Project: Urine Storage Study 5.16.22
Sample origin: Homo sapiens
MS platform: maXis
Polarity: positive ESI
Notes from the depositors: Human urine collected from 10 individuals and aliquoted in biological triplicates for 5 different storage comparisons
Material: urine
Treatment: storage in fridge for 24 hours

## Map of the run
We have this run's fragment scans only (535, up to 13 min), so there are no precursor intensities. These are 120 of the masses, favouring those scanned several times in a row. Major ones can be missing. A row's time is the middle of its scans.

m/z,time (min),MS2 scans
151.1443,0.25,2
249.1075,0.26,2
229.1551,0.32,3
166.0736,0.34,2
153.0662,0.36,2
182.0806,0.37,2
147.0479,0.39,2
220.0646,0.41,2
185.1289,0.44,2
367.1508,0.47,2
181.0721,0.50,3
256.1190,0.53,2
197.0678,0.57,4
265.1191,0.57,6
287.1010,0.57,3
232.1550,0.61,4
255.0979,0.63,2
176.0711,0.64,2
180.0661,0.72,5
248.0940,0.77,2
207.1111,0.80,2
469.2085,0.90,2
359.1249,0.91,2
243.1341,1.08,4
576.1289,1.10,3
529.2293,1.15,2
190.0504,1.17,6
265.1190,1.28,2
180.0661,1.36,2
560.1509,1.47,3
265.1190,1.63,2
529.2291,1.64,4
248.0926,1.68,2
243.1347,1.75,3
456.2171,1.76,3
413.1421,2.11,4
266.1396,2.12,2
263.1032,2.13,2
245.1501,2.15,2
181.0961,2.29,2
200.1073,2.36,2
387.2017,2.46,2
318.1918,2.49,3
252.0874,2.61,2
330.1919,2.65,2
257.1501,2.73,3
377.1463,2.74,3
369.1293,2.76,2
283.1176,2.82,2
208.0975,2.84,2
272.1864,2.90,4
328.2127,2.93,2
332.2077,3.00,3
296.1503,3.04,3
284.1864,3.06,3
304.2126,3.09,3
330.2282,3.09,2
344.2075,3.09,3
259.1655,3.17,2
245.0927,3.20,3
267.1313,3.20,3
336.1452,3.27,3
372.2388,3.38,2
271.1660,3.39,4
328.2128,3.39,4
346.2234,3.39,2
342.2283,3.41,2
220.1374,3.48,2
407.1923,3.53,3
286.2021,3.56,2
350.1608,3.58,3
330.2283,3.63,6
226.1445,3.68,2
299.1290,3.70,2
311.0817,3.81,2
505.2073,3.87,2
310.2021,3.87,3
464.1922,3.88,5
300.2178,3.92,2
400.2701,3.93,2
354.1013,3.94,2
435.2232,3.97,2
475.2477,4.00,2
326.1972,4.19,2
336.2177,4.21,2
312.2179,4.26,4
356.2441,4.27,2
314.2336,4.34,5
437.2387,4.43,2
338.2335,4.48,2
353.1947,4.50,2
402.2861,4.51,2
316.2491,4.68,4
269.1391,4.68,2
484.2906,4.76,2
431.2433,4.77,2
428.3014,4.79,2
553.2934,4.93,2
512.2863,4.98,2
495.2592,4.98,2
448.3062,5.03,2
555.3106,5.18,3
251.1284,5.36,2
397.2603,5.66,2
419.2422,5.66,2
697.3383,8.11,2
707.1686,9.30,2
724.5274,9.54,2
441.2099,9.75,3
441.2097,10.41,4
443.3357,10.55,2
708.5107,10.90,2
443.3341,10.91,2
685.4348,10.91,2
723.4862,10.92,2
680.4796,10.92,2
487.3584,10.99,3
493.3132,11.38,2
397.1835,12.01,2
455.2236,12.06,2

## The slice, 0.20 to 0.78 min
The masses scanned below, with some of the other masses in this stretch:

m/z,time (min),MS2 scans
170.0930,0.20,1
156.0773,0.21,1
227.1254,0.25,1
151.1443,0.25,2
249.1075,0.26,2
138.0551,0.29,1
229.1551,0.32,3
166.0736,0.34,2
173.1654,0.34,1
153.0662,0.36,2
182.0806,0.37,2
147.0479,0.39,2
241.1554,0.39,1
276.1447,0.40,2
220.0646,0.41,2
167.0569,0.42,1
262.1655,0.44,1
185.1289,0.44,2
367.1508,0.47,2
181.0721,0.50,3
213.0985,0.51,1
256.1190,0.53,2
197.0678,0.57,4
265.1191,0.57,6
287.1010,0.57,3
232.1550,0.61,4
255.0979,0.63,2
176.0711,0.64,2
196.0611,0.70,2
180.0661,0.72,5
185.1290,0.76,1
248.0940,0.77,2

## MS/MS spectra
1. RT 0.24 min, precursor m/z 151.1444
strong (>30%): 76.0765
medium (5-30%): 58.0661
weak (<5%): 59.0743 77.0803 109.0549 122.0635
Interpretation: The ion is C6H19N2O2+.
Annotated peaks: m/z 58.0661 C3H8N+; m/z 76.0765 C3H10NO+

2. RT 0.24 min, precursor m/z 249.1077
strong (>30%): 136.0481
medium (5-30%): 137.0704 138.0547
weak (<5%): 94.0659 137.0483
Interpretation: The ion is C8H14N6NaO2+. Another ion of the same compound would help confirm this.
Annotated peaks: m/z 136.0481 C4H7N3NaO+; m/z 137.0704 C5H7N5+•

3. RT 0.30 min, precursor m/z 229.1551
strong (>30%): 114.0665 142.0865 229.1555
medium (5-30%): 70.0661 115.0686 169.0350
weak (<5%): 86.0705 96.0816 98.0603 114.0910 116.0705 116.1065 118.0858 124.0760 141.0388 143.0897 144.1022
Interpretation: The ion is C11H21N2O3+. This scan alone may not settle the call.

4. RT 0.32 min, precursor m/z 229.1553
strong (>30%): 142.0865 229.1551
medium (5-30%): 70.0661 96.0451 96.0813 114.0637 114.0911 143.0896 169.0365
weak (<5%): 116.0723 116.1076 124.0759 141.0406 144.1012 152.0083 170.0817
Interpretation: Tentatively Tmap, CC(C(=O)N1CCCC1C(=O)[O-])[N+](C)(C)C (C11H21N2O3, [M]+).
Chance of each structure: Tmap, CC(C(=O)N1CCCC1C(=O)[O-])[N+](C)(C)C as [M]+ 0.63; C[N+](C)(C)CCC(=O)N1CCCC1C(=O)O as [M]+ (in silico) 0.03; none of these 0.34
Annotated peaks: m/z 70.0661 C4H8N+; m/z 96.0451 C5H6NO+; m/z 96.0813 C6H10N+; m/z 114.0911 C6H12NO+; m/z 116.1076 C6H14NO+; m/z 124.0759 C7H10NO+; m/z 142.0865 C7H12NO2+; m/z 229.1551 precursor

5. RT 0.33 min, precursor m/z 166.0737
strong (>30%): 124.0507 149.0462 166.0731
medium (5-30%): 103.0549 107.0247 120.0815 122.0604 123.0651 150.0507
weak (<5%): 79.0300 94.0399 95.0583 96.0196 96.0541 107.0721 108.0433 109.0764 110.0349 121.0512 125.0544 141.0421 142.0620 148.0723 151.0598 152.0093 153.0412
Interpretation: Likely formula C6H7N5O ([M+H]+, ion C6H8N5O+). Class: Imidazopyrimidines.
Chance of each structure for C6H7N5O [M+H]+: 7-MeG, Cn1cnc2nc(N)nc(O)c21 0.15; 9-Methylguanine, Cn1cnc2c(O)nc(N)nc21 0.05; 1-Methylguanine, Cn1c(N)nc2nc[nH]c2c1=O 0.04; none of these 0.76
Annotated peaks: m/z 107.0247 C5H3N2O+; m/z 124.0507 C5H6N3O+; m/z 149.0462 C6H5N4O+; m/z 166.0731 precursor

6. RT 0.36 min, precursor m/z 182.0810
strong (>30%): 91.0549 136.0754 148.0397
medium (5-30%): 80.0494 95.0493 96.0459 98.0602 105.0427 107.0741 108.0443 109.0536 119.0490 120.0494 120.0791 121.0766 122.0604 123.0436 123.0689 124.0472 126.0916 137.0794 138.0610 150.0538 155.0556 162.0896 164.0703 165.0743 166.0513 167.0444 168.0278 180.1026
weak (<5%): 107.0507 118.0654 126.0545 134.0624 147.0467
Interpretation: Likely formula C9H11NO3 ([M+H]+, ion C9H12NO3+).
Chance of each structure for C9H11NO3 [M+H]+: Tyrosine, NC(Cc1ccc(O)cc1)C(=O)O 0.35; none of these 0.65
Annotated peaks: m/z 80.0494 C5H6N+; m/z 91.0549 C7H7+; m/z 95.0493 C6H7O+; m/z 98.0602 C5H8NO+; m/z 107.0741 C7H9N+•; m/z 108.0443 C6H6NO+; m/z 118.0654 C8H8N+; m/z 119.0490 C8H7O+; m/z 122.0604 C7H8NO+; m/z 123.0436 C7H7O2+; m/z 126.0545 C6H8NO2+; m/z 126.0916 C7H12NO+; m/z 136.0754 C8H10NO+; m/z 148.0397 C8H6NO2+; m/z 164.0703 C9H10NO2+; m/z 166.0513 C8H8NO3+

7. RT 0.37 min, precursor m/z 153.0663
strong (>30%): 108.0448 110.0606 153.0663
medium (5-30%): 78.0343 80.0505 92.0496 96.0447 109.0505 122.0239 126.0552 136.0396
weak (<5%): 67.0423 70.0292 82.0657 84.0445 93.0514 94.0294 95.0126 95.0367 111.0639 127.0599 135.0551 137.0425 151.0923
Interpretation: Tentative: N1-Methyl-2-pyridone-5-carboxamide (C7H8N2O2, [M+H]+), c1(=O)ccc(C(=N)O)cn1C, or a close isomer. Class: Pyridines and derivatives.
Annotated peaks: m/z 70.0292 C3H4NO+; m/z 78.0343 C5H4N+; m/z 80.0505 C5H6N+; m/z 82.0657 C5H8N+; m/z 84.0445 C4H6NO+; m/z 92.0496 C6H6N+; m/z 94.0294 C5H4NO+; m/z 108.0448 C6H6NO+; m/z 110.0606 C6H8NO+; m/z 122.0239 C6H4NO2+; m/z 135.0551 C7H7N2O+; m/z 136.0396 C7H6NO2+

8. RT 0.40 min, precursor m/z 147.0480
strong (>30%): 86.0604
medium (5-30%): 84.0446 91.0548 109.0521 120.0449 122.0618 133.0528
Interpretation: Fragments with one fitting formula: 86.0604 C4H8NO+, 84.0446 C4H6NO+.

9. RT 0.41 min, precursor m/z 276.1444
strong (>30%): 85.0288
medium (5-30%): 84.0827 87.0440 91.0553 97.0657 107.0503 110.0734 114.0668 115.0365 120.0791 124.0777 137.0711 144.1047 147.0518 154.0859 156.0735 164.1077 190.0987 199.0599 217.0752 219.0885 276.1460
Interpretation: The ion is C12H22NO6+.
Annotated peaks: m/z 85.0288 C4H5O2+; m/z 87.0440 C4H7O2+; m/z 91.0553 C7H7+; m/z 97.0657 C6H9O+; m/z 107.0503 C7H7O+; m/z 154.0859 C8H12NO2+; m/z 164.1077 C10H14NO+; m/z 199.0599 C9H11O5+; m/z 276.1460 precursor

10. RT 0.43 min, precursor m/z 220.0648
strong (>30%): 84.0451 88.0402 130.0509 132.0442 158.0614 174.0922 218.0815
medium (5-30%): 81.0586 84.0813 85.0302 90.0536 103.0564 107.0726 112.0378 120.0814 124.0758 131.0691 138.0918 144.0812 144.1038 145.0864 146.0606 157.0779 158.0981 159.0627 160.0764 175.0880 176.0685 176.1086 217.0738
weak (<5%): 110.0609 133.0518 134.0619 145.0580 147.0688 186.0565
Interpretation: Likely formula C8H13NO4S ([M+H]+, ion C8H14NO4S+). Class: Carboxylic acids and derivatives.
Annotated peaks: m/z 84.0451 C4H6NO+; m/z 84.0813 C5H10N+; m/z 88.0402 C3H6NO2+; m/z 107.0726 C7H9N+•; m/z 110.0609 C6H8NO+; m/z 120.0814 C8H10N+; m/z 124.0758 C7H10NO+; m/z 130.0509 C5H8NO3+; m/z 132.0442 C8H6NO+; m/z 138.0918 C8H12NO+

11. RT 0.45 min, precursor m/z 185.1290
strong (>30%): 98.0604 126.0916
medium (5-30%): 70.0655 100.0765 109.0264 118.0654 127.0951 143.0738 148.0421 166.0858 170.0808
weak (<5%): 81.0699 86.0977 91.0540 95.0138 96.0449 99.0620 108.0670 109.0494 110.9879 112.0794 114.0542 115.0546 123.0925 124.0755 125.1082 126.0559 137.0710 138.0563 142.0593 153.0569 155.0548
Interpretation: [M+H]+ of C9H16N2O2, probably N-[3-(2-oxopyrrolidin-1-yl)propyl]acetamide, CC(=O)NCCCN1CCCC1=O.
Chance of each structure for C9H16N2O2 [M+H]+: N-[3-(2-oxopyrrolidin-1-yl)propyl]acetamide, CC(=O)NCCCN1CCCC1=O 0.76; none of these 0.24
Annotated peaks: m/z 70.0655 C4H8N+ pyrrolinium (proline/pyrrolidine immonium); m/z 86.0977 C5H12N+; m/z 96.0449 C5H6NO+; m/z 98.0604 C5H8NO+; m/z 100.0765 C5H10NO+; m/z 118.0654 C8H8N+; m/z 125.1082 C7H13N2+; m/z 126.0916 C7H12NO+ (piece *CCCN1CCCC1=O); m/z 137.0710 C7H9N2O+

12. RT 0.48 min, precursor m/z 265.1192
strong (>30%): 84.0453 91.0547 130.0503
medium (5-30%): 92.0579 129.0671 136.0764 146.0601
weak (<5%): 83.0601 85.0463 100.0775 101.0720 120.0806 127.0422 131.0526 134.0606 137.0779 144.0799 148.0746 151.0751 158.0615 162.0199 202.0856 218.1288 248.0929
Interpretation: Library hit: Phenylacetylglutamine; C13H16N2O4; [M+H]+; O=C(Cc1ccccc1)NC(CCC(N)=O)C(=O)O. Class: Organic acids and derivatives > Carboxylic acids and derivatives.
Annotated peaks: m/z 83.0601 C4H7N2+; m/z 84.0453 C4H6NO+; m/z 91.0547 C7H7+ benzyl/tropylium; m/z 129.0671 C5H9N2O2+; m/z 130.0503 C5H8NO3+ (piece *C(CCC(N)=O)C(=O)O); m/z 136.0764 C8H10NO+ (piece *NC(=O)Cc1ccccc1)

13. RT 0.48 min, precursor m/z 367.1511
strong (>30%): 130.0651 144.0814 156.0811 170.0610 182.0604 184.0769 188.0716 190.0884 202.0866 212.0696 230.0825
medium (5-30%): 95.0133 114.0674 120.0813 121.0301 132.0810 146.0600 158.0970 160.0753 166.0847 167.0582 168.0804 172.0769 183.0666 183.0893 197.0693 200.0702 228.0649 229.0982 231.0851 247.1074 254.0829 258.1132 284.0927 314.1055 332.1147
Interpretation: The ion at 184.0769 would be the monomer if this is a proton-bound dimer. Neutral losses: H2O + NH3 to 332.1147. Fragments with one fitting formula: 158.0970 C11H12N+, 156.0811 C11H10N+, 144.0814 C10H10N+, 132.0810 C9H10N+, 130.0651 C9H8N+, 120.0813 C8H10N+, 95.0133 C5H3O2+. Often a marker: 130.0651 (indole methylene), 120.0813 (phenylalanine immonium); isomers are possible. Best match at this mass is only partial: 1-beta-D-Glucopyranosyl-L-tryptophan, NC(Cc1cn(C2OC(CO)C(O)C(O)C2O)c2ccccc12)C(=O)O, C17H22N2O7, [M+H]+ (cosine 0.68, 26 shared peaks).

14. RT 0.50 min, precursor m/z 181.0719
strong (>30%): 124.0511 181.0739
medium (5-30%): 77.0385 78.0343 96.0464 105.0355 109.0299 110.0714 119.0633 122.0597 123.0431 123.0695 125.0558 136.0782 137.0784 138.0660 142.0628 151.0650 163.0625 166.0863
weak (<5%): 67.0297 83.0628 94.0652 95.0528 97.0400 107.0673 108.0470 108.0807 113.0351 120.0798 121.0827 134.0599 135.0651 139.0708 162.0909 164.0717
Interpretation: Likely formula C7H8N4O2 ([M+H]+, ion C7H9N4O2+).
Chance of each structure for C7H8N4O2 [M+H]+: Theophylline, Cn1c(=O)c2[nH]cnc2n(C)c1=O 0.11; Paraxanthine, Cn1c(O)nc2ncn(C)c2c1=O 0.07; none of these 0.82
Annotated peaks: m/z 78.0343 C5H4N+; m/z 97.0400 C4H5N2O+; m/z 110.0714 C5H8N3+; m/z 124.0511 C5H6N3O+; m/z 138.0660 C6H8N3O+; m/z 163.0625 C7H7N4O+; m/z 181.0739 precursor

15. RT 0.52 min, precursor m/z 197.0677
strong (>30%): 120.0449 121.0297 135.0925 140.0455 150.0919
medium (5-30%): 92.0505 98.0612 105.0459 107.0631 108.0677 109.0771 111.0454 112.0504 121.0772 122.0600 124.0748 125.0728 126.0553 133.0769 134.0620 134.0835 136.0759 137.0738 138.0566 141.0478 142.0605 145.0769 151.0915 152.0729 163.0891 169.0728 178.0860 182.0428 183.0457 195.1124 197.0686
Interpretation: Likely formula C7H8N4O3 ([M+H]+, ion C7H9N4O3+).

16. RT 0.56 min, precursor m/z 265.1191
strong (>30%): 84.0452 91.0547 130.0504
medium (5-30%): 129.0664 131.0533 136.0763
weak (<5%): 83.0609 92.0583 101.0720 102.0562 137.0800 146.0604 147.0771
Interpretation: Phenylacetylglutamine, C13H16N2O4, [M+H]+, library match (level 2). SMILES NC(=O)CCC(NC(=O)Cc1ccccc1)C(=O)O. Belongs to Carboxylic acids and derivatives.
Annotated peaks: m/z 83.0609 C4H7N2+; m/z 84.0452 C4H6NO+; m/z 91.0547 C7H7+ benzyl/tropylium; m/z 101.0720 C4H9N2O+; m/z 102.0562 C4H8NO2+; m/z 129.0664 C5H9N2O2+; m/z 130.0504 C5H8NO3+ (piece *C(CCC(N)=O)C(=O)O); m/z 136.0763 C8H10NO+ (piece *NC(=O)Cc1ccccc1); m/z 147.0771 C5H11N2O3+ (piece *NC(CCC(N)=O)C(=O)O)

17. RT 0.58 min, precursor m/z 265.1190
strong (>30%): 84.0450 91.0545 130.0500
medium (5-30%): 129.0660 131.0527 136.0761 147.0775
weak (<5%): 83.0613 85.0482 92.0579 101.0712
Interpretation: Phenylacetylglutamine, C13H16N2O4, [M+H]+, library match (level 2). SMILES NC(=O)CCC(NC(=O)Cc1ccccc1)C(=O)O. Compound class: Carboxylic acids and derivatives.
Annotated peaks: m/z 83.0613 C4H7N2+; m/z 84.0450 C4H6NO+; m/z 91.0545 C7H7+ benzyl/tropylium; m/z 101.0712 C4H9N2O+; m/z 129.0660 C5H9N2O2+; m/z 130.0500 C5H8NO3+ (piece *C(CCC(N)=O)C(=O)O); m/z 136.0761 C8H10NO+ (piece *NC(=O)Cc1ccccc1); m/z 147.0775 C5H11N2O3+ (piece *NC(CCC(N)=O)C(=O)O)

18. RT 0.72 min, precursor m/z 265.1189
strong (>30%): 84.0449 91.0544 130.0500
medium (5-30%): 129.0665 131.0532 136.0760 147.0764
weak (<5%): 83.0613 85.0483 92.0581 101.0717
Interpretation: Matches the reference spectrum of Phenylacetylglutamine. Formula C13H16N2O4, ion [M+H]+, structure NC(=O)CCC(NC(=O)Cc1ccccc1)C(=O)O. Belongs to Carboxylic acids and derivatives.
Annotated peaks: m/z 83.0613 C4H7N2+; m/z 84.0449 C4H6NO+; m/z 91.0544 C7H7+ benzyl/tropylium; m/z 101.0717 C4H9N2O+; m/z 129.0665 C5H9N2O2+; m/z 130.0500 C5H8NO3+ (piece *C(CCC(N)=O)C(=O)O); m/z 136.0760 C8H10NO+ (piece *NC(=O)Cc1ccccc1); m/z 147.0764 C5H11N2O3+ (piece *NC(CCC(N)=O)C(=O)O)

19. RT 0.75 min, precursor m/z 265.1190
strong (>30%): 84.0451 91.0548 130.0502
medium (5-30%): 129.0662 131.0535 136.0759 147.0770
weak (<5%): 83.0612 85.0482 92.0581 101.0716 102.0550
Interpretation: Neutral formula C13H16N2O4 ([M+H]+); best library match Phenylacetylglutamine, SMILES NC(=O)CCC(NC(=O)Cc1ccccc1)C(=O)O.
Annotated peaks: m/z 83.0612 C4H7N2+; m/z 84.0451 C4H6NO+; m/z 91.0548 C7H7+ benzyl/tropylium; m/z 101.0716 C4H9N2O+; m/z 102.0550 C4H8NO2+; m/z 129.0662 C5H9N2O2+; m/z 130.0502 C5H8NO3+ (piece *C(CCC(N)=O)C(=O)O); m/z 136.0759 C8H10NO+ (piece *NC(=O)Cc1ccccc1); m/z 147.0770 C5H11N2O3+ (piece *NC(CCC(N)=O)C(=O)O)

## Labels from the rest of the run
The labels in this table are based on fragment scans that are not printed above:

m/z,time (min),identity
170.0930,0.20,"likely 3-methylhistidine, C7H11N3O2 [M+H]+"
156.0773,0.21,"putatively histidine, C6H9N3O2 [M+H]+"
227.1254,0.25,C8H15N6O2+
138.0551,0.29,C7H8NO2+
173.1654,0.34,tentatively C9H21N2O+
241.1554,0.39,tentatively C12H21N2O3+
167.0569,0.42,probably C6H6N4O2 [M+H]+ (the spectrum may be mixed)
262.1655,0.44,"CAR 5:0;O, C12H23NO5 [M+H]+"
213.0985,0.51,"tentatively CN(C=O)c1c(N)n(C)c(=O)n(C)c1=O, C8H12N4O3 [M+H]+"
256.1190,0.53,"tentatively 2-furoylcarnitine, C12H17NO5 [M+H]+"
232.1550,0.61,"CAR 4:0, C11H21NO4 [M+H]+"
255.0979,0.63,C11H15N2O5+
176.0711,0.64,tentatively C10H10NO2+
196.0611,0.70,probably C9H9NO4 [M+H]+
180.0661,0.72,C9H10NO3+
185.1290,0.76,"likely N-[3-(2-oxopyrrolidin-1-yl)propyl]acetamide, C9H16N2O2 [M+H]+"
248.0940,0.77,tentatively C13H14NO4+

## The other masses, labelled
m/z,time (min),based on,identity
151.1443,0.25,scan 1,C6H19N2O2+
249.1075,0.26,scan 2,probably C8H14N6NaO2+
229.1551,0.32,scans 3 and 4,"tentatively Tmap, C11H21N2O3 [M]+"
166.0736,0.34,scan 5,probably C6H7N5O [M+H]+
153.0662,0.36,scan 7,"tentatively N1-Methyl-2-pyridone-5-carboxamide or an isomer, C7H8N2O2 [M+H]+"
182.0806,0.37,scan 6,probably C9H11NO3 [M+H]+
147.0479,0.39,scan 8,unassigned
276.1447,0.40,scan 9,C12H22NO6+
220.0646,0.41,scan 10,probably C8H13NO4S [M+H]+
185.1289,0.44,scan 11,"likely N-[3-(2-oxopyrrolidin-1-yl)propyl]acetamide, C9H16N2O2 [M+H]+"
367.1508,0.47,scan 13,unassigned
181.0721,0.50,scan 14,probably C7H8N4O2 [M+H]+
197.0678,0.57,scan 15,probably C7H8N4O3 [M+H]+
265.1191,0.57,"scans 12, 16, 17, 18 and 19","putatively Phenylacetylglutamine, C13H16N2O4 [M+H]+"
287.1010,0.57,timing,probably [M+Na]+ of the molecule that gives 265.1191 (putatively Phenylacetylglutamine)

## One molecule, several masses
- At 0.57 min, 2 masses probably come from one molecule, putatively Phenylacetylglutamine (C13H16N2O4): 265.1191 [M+H]+ and 287.1010 [M+Na]+.